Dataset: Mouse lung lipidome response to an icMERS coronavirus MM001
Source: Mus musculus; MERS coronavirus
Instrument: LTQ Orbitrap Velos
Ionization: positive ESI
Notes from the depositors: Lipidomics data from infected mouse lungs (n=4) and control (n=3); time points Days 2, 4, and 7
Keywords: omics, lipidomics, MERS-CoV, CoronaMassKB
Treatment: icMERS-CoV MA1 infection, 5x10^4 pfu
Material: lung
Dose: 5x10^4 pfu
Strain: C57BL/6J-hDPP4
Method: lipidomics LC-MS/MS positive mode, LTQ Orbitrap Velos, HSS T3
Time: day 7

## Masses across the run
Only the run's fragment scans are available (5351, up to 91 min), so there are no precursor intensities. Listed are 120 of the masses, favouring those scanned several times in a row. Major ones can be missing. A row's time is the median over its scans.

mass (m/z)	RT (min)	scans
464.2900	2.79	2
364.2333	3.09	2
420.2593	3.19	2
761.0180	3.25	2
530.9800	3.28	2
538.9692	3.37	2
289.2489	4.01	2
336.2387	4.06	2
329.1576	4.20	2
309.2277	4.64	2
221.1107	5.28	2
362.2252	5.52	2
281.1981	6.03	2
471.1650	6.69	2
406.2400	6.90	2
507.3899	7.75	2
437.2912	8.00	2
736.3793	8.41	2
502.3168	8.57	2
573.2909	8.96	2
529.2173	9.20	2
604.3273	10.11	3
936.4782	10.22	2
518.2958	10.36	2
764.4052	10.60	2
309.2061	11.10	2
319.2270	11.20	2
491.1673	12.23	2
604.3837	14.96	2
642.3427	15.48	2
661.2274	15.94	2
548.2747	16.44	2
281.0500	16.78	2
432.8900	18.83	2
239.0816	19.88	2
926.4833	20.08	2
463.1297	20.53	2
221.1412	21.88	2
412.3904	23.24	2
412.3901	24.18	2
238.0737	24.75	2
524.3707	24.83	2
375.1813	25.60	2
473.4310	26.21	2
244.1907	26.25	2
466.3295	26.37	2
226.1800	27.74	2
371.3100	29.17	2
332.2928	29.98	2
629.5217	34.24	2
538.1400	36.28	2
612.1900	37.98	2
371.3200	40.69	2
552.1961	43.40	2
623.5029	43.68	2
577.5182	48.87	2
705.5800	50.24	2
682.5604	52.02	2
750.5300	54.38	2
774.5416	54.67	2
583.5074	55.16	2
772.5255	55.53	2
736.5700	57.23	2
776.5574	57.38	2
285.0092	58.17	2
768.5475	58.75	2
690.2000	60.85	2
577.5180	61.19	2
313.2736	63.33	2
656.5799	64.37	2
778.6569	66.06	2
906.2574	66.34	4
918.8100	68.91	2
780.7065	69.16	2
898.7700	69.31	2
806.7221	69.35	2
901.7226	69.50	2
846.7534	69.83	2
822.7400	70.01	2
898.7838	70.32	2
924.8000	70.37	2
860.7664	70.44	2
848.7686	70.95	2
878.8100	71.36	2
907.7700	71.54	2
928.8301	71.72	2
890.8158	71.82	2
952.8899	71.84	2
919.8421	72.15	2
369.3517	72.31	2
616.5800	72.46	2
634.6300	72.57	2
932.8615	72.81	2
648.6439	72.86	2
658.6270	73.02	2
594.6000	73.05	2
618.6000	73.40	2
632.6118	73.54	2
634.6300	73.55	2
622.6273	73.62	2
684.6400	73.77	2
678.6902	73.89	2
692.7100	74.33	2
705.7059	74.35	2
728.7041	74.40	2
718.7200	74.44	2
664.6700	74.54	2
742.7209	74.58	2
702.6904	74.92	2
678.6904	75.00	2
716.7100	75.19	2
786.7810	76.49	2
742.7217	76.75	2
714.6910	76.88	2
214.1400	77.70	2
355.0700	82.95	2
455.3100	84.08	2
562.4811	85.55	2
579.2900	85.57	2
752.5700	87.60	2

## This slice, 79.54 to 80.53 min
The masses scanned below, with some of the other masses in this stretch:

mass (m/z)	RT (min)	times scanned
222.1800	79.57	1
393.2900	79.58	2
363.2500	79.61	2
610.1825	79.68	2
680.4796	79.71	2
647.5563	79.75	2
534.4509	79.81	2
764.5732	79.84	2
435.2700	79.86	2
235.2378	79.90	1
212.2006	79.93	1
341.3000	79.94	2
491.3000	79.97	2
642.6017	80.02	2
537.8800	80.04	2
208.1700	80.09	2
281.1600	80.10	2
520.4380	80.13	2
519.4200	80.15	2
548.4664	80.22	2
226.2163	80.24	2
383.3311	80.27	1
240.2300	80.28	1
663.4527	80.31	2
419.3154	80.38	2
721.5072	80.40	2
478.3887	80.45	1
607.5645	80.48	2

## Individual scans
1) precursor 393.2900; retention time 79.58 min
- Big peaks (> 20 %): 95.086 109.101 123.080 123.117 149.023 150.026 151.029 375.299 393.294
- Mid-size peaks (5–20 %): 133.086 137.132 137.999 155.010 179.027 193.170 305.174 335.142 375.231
Small ions: 123.117 C9H15+, 109.101 C8H13+, 95.086 C7H11+. Formula: undetermined. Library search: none.

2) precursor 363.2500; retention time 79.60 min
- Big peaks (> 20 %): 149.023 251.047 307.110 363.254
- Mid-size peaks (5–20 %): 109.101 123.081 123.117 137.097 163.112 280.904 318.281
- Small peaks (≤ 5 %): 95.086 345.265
Small ions: 137.097 C9H13O+, 123.117 C9H15+, 123.081 C8H11O+, 109.101 C8H13+. Formula: undetermined. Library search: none.

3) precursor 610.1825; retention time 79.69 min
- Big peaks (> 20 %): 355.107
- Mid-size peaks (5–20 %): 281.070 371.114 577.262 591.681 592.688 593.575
Reads as siloxane background ion. This scan alone may not settle the call.

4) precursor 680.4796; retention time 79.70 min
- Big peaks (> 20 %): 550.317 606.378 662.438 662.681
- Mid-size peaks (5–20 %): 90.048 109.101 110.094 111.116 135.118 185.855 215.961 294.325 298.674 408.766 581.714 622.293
Small ions: 135.118 C10H15+, 109.101 C8H13+. Formula: undetermined. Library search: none.

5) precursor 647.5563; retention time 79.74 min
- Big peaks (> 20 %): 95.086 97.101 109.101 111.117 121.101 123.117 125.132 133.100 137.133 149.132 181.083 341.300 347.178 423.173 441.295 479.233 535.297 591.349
Small ions: 149.132 C11H17+, 137.133 C10H17+, 125.132 C9H17+, 123.117 C9H15+, 121.101 C9H13+, 111.117 C8H15+, 109.101 C8H13+, 97.101 C7H13+, 95.086 C7H11+. Formula: undetermined. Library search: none.

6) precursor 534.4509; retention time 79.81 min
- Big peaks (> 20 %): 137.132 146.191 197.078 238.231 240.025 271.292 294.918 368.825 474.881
Tentative composition C33H60NO4+.

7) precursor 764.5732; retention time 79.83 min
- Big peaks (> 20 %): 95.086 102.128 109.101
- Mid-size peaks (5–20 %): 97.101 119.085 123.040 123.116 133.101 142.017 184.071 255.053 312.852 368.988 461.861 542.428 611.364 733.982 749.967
Small ions: 133.101 C10H13+, 123.116 C9H15+, 119.085 C9H11+, 109.101 C8H13+, 102.128 C6H16N+, 97.101 C7H13+, 95.086 C7H11+. Formula: undetermined. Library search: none.

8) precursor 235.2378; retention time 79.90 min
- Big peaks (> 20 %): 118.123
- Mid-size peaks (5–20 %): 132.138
Ion formula C12H31N2O2+; adduct and structure open. This scan alone may not settle the call.
Fragment ions:
m/z 132.138 C7H18NO+
m/z 118.123 C6H16NO+

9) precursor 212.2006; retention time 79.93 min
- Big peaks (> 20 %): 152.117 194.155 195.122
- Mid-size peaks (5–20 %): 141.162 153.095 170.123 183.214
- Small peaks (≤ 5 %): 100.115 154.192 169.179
Tentative composition C13H26NO+. Much of the strong signal is not assigned to this ion.

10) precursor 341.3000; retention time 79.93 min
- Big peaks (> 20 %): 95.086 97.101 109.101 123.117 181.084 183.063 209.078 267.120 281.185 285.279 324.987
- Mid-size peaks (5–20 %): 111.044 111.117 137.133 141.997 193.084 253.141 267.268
Small ions: 137.133 C10H17+, 123.117 C9H15+, 111.117 C8H15+, 111.044 C6H7O2+, 109.101 C8H13+, 97.101 C7H13+, 95.086 C7H11+. Formula: undetermined. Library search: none.

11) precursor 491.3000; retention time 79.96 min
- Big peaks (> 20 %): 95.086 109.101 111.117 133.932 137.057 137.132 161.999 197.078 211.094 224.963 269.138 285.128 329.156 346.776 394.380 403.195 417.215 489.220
Small ions: 137.132 C10H17+, 111.117 C8H15+, 109.101 C8H13+, 95.086 C7H11+. Formula: undetermined. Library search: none.

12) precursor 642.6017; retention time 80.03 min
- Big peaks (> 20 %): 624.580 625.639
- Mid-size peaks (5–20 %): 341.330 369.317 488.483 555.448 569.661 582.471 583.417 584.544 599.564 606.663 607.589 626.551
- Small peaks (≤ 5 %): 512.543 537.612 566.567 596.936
Tentative composition C39H80NO5+.

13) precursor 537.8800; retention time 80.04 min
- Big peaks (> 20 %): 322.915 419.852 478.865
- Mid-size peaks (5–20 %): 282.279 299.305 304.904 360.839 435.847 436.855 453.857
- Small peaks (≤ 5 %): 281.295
Reads as inorganic or metal-containing ion.

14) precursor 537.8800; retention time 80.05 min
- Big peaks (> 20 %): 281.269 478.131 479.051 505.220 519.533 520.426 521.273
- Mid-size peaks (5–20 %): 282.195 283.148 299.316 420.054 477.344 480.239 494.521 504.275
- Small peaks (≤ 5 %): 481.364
Reads as inorganic or metal-containing ion. This scan alone may not settle the call.

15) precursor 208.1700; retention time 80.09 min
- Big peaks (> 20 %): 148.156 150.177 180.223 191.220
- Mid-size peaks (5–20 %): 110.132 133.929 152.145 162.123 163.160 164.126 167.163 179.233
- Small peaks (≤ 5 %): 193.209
Formula: undetermined. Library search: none.

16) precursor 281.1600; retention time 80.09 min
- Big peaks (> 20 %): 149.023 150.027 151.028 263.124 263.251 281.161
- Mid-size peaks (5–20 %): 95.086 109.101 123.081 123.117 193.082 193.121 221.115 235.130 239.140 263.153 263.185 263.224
Formula: undetermined. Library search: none.

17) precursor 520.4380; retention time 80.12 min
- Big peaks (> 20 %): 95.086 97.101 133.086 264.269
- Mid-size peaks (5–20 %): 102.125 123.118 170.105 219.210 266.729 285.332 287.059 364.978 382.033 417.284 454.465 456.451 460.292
Small ions: 97.101 C7H13+, 95.086 C7H11+. Candidate ion formulas, none certain: C29H62NO4S+, score 0.24. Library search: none.

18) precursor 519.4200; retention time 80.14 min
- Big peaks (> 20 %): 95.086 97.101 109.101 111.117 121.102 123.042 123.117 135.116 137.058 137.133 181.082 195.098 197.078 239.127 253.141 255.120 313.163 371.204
Small ions: 137.133 C10H17+, 135.116 C10H15+, 123.117 C9H15+, 121.102 C9H13+, 111.117 C8H15+, 109.101 C8H13+, 97.101 C7H13+, 95.086 C7H11+. Formula: undetermined. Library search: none.

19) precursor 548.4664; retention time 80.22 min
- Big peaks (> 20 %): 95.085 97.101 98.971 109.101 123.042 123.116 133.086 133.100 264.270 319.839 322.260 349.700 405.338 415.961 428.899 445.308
Tentative composition C34H62NO4+.
Fragment ions:
m/z 405.338 C26H45O3+
m/z 264.270 C18H34N+
m/z 133.100 C10H13+
m/z 123.116 C9H15+
m/z 109.101 C8H13+
m/z 97.101 C7H13+
m/z 95.085 C7H11+

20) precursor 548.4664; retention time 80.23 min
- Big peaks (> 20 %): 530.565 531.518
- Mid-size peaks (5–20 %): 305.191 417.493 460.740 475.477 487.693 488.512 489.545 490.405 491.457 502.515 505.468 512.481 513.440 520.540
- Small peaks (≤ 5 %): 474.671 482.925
Tentative composition C34H62NO4+. This scan alone may not settle the call.

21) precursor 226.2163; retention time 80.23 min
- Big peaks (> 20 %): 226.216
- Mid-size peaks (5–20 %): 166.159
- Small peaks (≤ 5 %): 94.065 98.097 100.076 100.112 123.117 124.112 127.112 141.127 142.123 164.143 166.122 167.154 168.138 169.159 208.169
Ion C14H28NO+, likely [M+H]+ of C14H27NO; structure open.
Fragment ions:
m/z 226.216 C14H28NO+ (precursor)
m/z 168.138 C10H18NO+ loss of C4H10
m/z 166.159 C11H20N+ loss of C3H8O
m/z 164.143 C11H18N+
m/z 142.123 C8H16NO+ loss of C6H12
m/z 141.127 C9H17O+ loss of C5H11N
m/z 127.112 C8H15O+ loss of C6H13N
m/z 124.112 C8H14N+
m/z 123.117 C9H15+
m/z 100.112 C6H14N+
m/z 100.076 C5H10NO+
m/z 98.097 C6H12N+
m/z 94.065 C6H8N+

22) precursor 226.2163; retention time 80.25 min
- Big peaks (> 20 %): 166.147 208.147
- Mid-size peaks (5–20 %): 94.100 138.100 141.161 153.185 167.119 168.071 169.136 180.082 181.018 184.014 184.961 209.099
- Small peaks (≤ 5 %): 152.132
Ion formula C14H28NO+; adduct and structure open. This scan alone may not settle the call. Much of the strong signal is not assigned to this ion.

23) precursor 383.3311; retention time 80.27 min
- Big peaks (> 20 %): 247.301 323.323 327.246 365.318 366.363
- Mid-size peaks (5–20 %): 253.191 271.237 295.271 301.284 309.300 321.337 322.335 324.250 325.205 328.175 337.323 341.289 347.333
Tentative composition C27H43O+.

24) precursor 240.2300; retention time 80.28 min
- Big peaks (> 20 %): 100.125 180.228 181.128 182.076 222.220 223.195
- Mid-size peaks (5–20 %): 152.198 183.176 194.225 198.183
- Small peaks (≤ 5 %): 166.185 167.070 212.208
Losses from the precursor: H2O to 222.220, C3H6 to 198.183. Formula: undetermined. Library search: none.

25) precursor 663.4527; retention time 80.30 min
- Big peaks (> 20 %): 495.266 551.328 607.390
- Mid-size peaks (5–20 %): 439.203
[M+H]+ of C42H63O4P, probably Tris(2,4-di-tert-butylphenyl)phosphate, CC(C)(C)c1ccc(OP(=O)(Oc2ccc(C(C)(C)C)cc2C(C)(C)C)Oc2ccc(C(C)(C)C)cc2C(C)(C)C)c(C(C)(C)C)c1. Likely class: Organic phosphoric acids and derivatives.
Possible structures for C42H63O4P [M+H]+ (probability):
80% Tris(2,4-di-tert-butylphenyl)phosphate, CC(C)(C)c1ccc(OP(=O)(Oc2ccc(C(C)(C)C)cc2C(C)(C)C)Oc2ccc(C(C)(C)C)cc2C(C)(C)C)c(C(C)(C)C)c1
4% tris(3,5-ditert-butylphenyl) phosphate, CC(C)(C)c1cc(OP(=O)(Oc2cc(C(C)(C)C)cc(C(C)(C)C)c2)Oc2cc(C(C)(C)C)cc(C(C)(C)C)c2)cc(C(C)(C)C)c1
16% not listed
Fragment ions:
m/z 607.390 C38H56O4P+ loss of C4H8
m/z 551.328 C34H48O4P+
m/z 495.266 C30H40O4P+
m/z 439.203 C26H32O4P+

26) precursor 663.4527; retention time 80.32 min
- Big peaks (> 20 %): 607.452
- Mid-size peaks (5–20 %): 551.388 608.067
Ion formula C42H64O4P+; adduct and structure open. This scan alone may not settle the call. Much of the strong signal is not assigned to this ion.

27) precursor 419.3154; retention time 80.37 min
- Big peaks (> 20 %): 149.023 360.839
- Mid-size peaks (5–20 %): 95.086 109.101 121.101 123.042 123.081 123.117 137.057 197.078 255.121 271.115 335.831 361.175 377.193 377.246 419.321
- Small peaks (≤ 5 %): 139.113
Ion C26H43O4+, likely [M+H]+ of C26H42O4; structure open.

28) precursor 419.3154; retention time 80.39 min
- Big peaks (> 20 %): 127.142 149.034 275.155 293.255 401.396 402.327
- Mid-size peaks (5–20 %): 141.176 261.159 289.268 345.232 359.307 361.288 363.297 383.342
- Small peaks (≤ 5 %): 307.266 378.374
Tentative composition C26H43O4+. This scan alone may not settle the call. Much of the strong signal is not assigned to this ion.

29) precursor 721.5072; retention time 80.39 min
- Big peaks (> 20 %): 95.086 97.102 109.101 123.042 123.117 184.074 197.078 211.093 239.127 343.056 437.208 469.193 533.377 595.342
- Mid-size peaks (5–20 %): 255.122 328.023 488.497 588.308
Small ions: 123.117 C9H15+, 109.101 C8H13+, 97.102 C7H13+, 95.086 C7H11+. Formula: undetermined. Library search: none.

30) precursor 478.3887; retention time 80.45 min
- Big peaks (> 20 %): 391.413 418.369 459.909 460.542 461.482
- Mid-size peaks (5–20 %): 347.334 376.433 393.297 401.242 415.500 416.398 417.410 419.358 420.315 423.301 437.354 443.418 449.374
Tentative composition C29H52NO4+.

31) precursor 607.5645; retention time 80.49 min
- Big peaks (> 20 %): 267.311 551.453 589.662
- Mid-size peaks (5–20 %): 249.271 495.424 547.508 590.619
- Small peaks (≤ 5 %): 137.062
Ion formula C39H75O4+; adduct and structure open. This scan alone may not settle the call.

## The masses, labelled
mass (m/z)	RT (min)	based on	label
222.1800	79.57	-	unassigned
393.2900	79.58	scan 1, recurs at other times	unassigned (perhaps background, or a peak's tail)
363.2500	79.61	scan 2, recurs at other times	unassigned (perhaps background, or a peak's tail)
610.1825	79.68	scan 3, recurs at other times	probably a siloxane background ion (perhaps background, or a peak's tail)
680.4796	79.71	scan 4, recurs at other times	unassigned (perhaps background, or a peak's tail)
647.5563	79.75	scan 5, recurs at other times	unassigned (perhaps background, or a peak's tail)
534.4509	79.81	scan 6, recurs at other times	tentatively C33H60NO4+ (perhaps background, or a peak's tail)
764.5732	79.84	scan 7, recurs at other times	unassigned (perhaps background, or a peak's tail)
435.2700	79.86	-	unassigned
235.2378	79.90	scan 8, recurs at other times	probably C12H31N2O2+ (perhaps background, or a peak's tail)
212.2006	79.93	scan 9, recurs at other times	tentatively C13H26NO+ (the spectrum may be mixed) (perhaps background, or a peak's tail)
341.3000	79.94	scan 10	unassigned
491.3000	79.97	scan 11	unassigned
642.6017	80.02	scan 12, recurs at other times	tentatively C39H80NO5+ (perhaps background, or a peak's tail)
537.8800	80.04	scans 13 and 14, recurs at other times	probably an inorganic or metal-containing ion (perhaps background, or a peak's tail)
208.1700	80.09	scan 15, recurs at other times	unassigned (perhaps background, or a peak's tail)
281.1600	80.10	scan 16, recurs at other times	unassigned (perhaps background, or a peak's tail)
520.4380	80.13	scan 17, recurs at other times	unassigned (perhaps background, or a peak's tail)
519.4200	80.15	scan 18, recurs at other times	unassigned (perhaps background, or a peak's tail)
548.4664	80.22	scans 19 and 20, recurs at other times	tentatively C34H62NO4+ (perhaps background, or a peak's tail)
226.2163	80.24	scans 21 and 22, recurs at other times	probably C14H27NO [M+H]+ (perhaps background, or a peak's tail)
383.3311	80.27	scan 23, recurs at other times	tentatively C27H43O+ (perhaps background, or a peak's tail)
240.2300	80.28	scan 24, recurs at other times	unassigned (perhaps background, or a peak's tail)
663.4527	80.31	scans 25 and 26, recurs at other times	likely Tris(2,4-di-tert-butylphenyl)phosphate, C42H63O4P [M+H]+, usually a lab contaminant (perhaps background, or a peak's tail)
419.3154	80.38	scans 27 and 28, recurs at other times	probably C26H42O4 [M+H]+ (perhaps background, or a peak's tail)
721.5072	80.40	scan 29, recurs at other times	unassigned (perhaps background, or a peak's tail)
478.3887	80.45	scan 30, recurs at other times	tentatively C29H52NO4+ (perhaps background, or a peak's tail)
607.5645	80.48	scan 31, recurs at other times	probably C39H75O4+ (perhaps background, or a peak's tail)